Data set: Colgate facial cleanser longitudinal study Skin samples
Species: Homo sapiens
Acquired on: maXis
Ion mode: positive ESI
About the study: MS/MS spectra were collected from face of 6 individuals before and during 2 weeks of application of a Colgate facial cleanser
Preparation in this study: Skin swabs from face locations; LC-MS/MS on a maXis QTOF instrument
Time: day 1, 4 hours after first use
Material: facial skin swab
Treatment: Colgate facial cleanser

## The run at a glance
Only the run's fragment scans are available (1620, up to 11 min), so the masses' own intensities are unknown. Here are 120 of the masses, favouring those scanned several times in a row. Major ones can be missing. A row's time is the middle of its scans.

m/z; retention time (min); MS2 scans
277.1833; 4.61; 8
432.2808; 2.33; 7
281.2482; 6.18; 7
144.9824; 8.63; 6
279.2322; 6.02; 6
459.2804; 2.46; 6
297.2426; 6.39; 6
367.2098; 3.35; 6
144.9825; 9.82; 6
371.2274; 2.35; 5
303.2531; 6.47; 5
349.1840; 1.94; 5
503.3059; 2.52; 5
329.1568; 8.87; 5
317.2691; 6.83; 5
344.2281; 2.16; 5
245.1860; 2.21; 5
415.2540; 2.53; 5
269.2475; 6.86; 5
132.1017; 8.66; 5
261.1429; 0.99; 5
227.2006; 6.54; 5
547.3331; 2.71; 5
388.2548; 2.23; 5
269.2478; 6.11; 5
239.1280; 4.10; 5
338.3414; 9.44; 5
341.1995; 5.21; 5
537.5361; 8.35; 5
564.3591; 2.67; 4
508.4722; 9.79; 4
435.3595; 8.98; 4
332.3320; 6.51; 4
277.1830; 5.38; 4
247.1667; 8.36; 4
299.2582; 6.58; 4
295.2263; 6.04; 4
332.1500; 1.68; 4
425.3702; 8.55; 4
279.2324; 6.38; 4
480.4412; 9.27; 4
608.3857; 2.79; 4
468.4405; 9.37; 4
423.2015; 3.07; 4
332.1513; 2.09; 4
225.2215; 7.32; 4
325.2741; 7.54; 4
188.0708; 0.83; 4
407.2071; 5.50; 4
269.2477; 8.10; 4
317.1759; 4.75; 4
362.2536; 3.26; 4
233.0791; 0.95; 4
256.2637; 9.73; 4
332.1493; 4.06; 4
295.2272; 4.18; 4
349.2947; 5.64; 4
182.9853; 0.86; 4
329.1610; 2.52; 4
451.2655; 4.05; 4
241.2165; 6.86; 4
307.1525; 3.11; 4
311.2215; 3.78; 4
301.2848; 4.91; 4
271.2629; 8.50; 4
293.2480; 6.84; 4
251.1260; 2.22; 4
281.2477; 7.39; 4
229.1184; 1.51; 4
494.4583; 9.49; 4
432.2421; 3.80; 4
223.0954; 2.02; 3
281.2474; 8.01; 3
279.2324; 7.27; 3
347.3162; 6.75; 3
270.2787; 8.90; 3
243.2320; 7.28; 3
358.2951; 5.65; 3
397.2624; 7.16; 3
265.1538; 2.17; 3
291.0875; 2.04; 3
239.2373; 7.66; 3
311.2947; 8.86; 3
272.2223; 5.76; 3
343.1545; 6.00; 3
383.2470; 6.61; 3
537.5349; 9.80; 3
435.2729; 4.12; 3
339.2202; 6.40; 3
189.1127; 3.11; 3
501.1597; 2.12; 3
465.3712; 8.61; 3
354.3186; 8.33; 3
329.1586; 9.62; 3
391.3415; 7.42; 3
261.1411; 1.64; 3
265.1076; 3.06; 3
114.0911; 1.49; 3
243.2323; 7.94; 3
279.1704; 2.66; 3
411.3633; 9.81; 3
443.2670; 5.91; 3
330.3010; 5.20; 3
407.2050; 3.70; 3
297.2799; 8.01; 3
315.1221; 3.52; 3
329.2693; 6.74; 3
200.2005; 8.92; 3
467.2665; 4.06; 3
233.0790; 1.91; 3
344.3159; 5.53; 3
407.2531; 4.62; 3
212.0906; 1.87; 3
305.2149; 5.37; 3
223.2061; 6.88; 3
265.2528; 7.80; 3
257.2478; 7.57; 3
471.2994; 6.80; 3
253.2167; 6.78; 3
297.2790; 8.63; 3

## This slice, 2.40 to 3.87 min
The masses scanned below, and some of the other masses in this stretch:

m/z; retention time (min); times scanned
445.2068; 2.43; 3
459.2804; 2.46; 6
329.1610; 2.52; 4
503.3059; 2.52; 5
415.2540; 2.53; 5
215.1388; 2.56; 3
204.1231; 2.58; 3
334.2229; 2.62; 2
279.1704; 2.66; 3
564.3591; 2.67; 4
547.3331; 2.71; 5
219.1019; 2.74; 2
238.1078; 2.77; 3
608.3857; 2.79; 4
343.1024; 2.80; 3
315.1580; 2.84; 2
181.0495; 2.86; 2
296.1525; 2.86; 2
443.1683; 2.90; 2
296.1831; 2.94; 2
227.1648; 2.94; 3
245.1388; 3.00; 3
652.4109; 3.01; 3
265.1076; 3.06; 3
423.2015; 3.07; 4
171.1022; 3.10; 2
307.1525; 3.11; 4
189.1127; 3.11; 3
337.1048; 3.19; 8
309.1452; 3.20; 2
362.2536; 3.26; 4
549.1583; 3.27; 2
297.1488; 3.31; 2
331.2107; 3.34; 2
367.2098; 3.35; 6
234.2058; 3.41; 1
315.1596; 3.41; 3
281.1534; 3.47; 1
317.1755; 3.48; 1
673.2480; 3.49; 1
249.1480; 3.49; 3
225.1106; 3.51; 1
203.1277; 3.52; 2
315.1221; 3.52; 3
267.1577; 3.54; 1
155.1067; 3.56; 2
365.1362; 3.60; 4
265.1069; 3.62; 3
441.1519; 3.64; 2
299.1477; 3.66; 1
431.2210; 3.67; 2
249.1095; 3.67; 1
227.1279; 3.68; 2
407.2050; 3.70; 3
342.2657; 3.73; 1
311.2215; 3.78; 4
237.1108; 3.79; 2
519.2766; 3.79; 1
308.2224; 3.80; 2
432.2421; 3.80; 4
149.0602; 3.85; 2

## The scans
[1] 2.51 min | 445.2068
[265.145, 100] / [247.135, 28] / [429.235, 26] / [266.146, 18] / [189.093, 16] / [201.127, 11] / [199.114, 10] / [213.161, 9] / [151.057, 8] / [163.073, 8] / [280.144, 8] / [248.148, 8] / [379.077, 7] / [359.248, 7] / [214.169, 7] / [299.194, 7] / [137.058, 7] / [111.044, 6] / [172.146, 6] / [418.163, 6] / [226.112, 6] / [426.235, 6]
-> The ion is C21H33O10+.
Peak assignments:
111.044 = C6H7O2+
189.093 = C12H13O2+
201.127 = C14H17O+
247.135 = C15H19O3+
265.145 = C15H21O4+

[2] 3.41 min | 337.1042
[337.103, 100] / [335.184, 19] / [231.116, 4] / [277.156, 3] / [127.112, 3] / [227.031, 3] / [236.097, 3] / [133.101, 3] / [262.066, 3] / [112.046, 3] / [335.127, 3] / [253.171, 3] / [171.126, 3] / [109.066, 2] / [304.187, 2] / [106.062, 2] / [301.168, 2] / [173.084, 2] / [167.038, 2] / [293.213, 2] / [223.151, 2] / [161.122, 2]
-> Best ion formula, uncertain: C18H18NaO5+. Another ion of the same compound would help confirm this.

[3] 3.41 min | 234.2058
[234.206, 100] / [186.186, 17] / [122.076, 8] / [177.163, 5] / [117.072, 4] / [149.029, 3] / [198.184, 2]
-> Best ion formula, uncertain: C12H28NO3+.

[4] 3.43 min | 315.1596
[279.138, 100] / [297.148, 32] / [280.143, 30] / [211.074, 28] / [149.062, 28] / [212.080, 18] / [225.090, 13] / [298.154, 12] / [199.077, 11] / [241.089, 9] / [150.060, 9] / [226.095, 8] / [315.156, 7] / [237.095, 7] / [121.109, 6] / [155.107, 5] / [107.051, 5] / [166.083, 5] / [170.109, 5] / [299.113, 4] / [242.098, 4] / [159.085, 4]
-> C19H23O4+; most likely C19H22O4 as [M+H]+. No structure assigned. This scan alone may not settle the call.
Peak assignments:
155.107 = C9H15O2+
199.077 = C13H11O2+
211.074 = C14H11O2+
225.090 = C15H13O2+ (C4H10O2 lost)
279.138 = C19H19O2+ (2 H2O lost)
297.148 = C19H21O3+ (H2O lost)
315.156 = C19H23O4+ (precursor)

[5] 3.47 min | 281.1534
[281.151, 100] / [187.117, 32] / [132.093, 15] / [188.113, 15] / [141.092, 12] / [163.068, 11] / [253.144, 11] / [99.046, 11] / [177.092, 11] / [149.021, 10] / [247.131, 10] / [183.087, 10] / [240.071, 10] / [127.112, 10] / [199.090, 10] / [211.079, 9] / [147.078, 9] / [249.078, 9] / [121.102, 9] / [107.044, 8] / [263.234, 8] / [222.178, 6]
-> Low-mass fragments fit 141.092 C8H13O2+, 121.102 C9H13+. No confident formula. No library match.

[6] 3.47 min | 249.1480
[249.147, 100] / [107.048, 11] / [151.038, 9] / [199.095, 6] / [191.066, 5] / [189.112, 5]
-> C15H21O3+; most likely C15H20O3 as [M+H]+. No structure assigned.
Peak assignments:
107.048 = C7H7O+
151.038 = C8H7O3+ (C7H14 lost)
249.147 = C15H21O3+ (precursor)
Chance of each structure for C15H20O3 [M+H]+:
5-hydroxy-7-methyl-2-pentyl-2,3-dihydrochromen-4-one, CCCCCC1CC(=O)c2c(O)cc(C)cc2O1 (0.16)
4-hydroxy-3-oct-1-enylbenzoic acid, CCCCCCC=Cc1cc(C(=O)O)ccc1O (0.05)
heptyl 4-formylbenzoate, CCCCCCCOC(=O)c1ccc(C=O)cc1 (0.04)
not listed (0.75)

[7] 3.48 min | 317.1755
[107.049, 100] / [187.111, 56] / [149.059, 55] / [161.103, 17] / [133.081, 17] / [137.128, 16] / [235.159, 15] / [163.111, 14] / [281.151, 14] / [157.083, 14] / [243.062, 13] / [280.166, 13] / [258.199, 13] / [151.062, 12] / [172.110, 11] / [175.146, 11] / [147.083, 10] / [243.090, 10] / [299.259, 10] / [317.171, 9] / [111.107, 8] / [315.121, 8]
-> C19H25O4+; most likely C19H24O4 as [M+H]+. No structure assigned. This scan alone may not settle the call.
Peak assignments:
107.049 = C7H7O+
149.059 = C9H9O2+
163.111 = C11H15O+
187.111 = C13H15O+
317.171 = C19H25O4+ (precursor)

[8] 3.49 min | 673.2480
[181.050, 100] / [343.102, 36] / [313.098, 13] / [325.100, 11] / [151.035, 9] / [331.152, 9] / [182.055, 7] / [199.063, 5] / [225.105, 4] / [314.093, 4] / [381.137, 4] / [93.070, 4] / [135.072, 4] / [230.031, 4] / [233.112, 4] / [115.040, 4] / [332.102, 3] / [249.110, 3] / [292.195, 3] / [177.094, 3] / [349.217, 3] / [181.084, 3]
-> C34H41O14+; most likely C34H40O14 as [M+H]+. No structure assigned. This scan alone may not settle the call.
Peak assignments:
181.050 = C9H9O4+
331.152 = C19H23O5+
343.102 = C15H19O9+

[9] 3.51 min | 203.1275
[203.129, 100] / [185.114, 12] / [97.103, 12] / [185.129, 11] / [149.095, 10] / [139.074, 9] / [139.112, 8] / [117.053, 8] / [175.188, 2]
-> C10H19O4+; most likely C10H18O4 as [M+H]+. No structure assigned.

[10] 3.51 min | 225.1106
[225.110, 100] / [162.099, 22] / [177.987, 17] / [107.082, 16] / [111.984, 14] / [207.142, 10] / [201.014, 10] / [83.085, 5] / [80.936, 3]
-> Elutes with scan 9, and the two masses fit one molecule, C10H18O4, as [M+H]+ there and [M+Na]+ here. That would make the ion C10H18NaO4+.

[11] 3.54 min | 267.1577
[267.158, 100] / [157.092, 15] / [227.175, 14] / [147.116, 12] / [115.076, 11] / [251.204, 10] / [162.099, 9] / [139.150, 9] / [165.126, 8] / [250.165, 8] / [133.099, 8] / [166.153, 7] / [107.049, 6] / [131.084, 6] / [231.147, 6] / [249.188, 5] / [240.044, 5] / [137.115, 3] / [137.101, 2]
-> Best ion formula, uncertain: C15H23O4+. This scan alone may not settle the call.

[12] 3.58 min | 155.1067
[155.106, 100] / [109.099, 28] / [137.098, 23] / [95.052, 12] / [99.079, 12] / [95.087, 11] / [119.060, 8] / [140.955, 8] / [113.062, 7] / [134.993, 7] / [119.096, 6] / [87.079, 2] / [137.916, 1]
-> C9H15O2+; most likely C9H14O2 as [M+H]+. No structure assigned.

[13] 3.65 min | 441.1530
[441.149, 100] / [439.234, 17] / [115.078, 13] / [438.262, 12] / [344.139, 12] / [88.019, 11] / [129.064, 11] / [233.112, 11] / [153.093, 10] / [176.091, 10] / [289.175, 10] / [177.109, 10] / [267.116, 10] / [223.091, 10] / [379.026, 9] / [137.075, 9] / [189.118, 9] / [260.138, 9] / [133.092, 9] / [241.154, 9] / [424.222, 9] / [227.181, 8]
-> Best ion formula, uncertain: C22H26NaO8+. This scan alone may not settle the call.

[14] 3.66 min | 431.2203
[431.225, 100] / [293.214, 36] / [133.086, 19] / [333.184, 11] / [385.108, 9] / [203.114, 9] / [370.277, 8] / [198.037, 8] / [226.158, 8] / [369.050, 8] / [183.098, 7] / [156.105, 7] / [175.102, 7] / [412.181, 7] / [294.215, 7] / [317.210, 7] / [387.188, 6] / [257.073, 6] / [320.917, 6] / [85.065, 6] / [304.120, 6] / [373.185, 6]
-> Best ion formula, uncertain: C19H36NaO9+. Another ion of the same compound would help confirm this.

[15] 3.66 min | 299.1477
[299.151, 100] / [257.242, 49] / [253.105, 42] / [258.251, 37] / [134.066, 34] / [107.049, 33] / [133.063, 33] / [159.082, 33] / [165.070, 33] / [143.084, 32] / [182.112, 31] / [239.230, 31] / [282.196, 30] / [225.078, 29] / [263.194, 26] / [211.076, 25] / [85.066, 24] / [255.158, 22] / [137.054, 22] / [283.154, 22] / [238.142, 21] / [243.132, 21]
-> Precursor loses CO2 to 255.158, C2H6O to 253.105. Low-mass fragments fit 85.066 C5H9O+. No confident formula. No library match.

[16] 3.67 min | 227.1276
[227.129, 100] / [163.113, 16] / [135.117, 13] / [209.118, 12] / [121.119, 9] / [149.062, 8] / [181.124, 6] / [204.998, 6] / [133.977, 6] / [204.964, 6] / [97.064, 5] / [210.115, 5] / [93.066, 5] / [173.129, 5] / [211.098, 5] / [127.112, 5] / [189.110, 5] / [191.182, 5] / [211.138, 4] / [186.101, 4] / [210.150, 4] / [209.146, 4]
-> C12H19O4+; most likely C12H18O4 as [M+H]+. No structure assigned.

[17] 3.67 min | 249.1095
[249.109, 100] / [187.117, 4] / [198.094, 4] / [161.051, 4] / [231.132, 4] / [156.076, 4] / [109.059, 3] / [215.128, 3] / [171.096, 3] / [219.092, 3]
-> Elutes with scan 16, and together they fit one molecule, C12H18O4, as [M+H]+ there and [M+Na]+ here. The ion is then C12H18NaO4+.

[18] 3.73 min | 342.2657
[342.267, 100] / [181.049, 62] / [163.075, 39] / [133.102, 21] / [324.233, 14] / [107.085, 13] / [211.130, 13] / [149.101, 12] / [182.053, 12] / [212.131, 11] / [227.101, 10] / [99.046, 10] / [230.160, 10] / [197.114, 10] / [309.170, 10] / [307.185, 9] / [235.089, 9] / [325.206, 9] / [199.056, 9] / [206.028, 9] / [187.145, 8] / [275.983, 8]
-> Low-mass fragments fit 133.102 C10H13+. No confident formula. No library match.

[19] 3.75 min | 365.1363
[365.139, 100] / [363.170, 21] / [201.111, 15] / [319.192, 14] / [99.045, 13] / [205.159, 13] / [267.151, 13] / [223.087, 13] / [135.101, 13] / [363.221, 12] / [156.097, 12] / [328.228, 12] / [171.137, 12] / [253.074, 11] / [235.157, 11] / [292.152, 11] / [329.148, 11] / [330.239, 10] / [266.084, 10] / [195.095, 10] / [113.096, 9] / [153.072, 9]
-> Low-mass fragments fit 135.101 C6H15O3+. No confident formula. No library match.

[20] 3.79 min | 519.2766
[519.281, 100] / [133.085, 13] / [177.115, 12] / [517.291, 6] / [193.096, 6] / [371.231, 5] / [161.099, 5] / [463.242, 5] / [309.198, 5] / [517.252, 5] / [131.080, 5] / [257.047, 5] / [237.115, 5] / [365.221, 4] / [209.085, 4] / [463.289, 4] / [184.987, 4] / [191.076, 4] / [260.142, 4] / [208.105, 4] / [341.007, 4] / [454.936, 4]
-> The ion is C25H43O11+. This scan alone may not settle the call.

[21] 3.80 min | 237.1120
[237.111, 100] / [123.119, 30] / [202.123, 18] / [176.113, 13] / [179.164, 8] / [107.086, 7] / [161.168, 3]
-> Best ion formula, uncertain: C13H17O4+. This scan alone may not settle the call.

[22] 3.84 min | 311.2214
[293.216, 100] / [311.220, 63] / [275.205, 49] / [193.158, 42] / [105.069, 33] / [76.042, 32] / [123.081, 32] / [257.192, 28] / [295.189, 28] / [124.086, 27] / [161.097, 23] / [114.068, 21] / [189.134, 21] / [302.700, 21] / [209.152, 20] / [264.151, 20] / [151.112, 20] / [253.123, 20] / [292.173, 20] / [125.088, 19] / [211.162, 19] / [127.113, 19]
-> C18H31O4+; most likely C18H30O4 as [M+H]+. No structure assigned.

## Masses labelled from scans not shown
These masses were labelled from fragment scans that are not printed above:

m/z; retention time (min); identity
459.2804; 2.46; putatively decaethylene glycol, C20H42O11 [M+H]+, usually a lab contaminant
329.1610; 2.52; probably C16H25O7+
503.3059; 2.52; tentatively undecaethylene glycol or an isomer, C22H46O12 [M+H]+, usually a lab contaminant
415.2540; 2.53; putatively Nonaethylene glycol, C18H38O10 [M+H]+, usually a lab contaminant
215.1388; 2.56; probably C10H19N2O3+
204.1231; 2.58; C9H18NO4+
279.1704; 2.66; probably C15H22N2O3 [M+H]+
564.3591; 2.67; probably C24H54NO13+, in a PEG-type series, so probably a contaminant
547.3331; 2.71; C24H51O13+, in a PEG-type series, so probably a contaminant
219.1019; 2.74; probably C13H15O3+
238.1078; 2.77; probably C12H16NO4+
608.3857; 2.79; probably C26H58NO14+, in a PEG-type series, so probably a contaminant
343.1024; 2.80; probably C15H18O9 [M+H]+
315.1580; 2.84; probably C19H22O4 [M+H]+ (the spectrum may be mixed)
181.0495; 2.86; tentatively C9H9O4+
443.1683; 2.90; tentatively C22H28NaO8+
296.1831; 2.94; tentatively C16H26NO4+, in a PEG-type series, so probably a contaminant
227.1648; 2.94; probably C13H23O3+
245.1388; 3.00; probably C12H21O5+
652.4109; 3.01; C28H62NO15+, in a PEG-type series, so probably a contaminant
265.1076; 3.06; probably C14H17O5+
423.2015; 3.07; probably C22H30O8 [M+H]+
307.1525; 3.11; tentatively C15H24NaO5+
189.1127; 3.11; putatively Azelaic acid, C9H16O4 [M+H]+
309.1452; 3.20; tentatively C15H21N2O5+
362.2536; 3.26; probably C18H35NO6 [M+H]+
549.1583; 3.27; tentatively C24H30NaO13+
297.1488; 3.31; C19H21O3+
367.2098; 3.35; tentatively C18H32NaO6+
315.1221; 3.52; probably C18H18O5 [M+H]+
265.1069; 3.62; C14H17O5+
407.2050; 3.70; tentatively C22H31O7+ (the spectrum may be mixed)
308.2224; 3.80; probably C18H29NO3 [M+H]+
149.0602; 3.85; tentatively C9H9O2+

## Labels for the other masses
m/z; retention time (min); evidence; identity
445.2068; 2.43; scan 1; C21H33O10+
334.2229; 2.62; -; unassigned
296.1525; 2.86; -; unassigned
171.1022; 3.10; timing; probably [M+H-H2O]+ of the molecule that gives 189.1127 (putatively Azelaic acid)
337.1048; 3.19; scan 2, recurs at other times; tentatively C18H18NaO5+ (perhaps background, or a peak's tail)
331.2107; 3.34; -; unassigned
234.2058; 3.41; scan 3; tentatively C12H28NO3+
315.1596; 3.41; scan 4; probably C19H22O4 [M+H]+
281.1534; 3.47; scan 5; unassigned
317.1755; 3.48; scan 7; probably C19H24O4 [M+H]+
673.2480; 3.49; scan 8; probably C34H40O14 [M+H]+
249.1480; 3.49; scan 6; probably C15H20O3 [M+H]+
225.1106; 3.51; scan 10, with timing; probably [M+Na]+ of the molecule that gives 203.1277 (C10H18O4)
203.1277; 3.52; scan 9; probably C10H18O4 [M+H]+
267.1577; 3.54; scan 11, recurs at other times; tentatively C15H23O4+ (perhaps background, or a peak's tail)
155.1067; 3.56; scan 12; probably C9H14O2 [M+H]+
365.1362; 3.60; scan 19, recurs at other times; unassigned (perhaps background, or a peak's tail)
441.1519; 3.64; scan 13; tentatively C22H26NaO8+
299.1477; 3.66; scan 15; unassigned
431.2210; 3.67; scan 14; tentatively C19H36NaO9+
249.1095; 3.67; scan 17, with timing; probably [M+Na]+ of the molecule that gives 227.1279 (C12H18O4)
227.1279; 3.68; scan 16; probably C12H18O4 [M+H]+
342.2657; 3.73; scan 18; unassigned
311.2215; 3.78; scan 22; probably C18H30O4 [M+H]+
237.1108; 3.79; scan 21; tentatively C13H17O4+
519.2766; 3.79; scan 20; probably C25H43O11+, in a PEG-type series, so probably a contaminant
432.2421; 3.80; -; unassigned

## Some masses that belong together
- At 3.11 min, 2 masses probably come from one molecule, putatively Azelaic acid (C9H16O4): 189.1127 [M+H]+ and 171.1022 [M+H-H2O]+.
- At 3.52 min, 2 masses probably come from one molecule, C10H18O4: 203.1277 [M+H]+ and 225.1106 [M+Na]+.
- At 3.68 min, 2 masses probably come from one molecule, C12H18O4: 227.1279 [M+H]+ and 249.1095 [M+Na]+.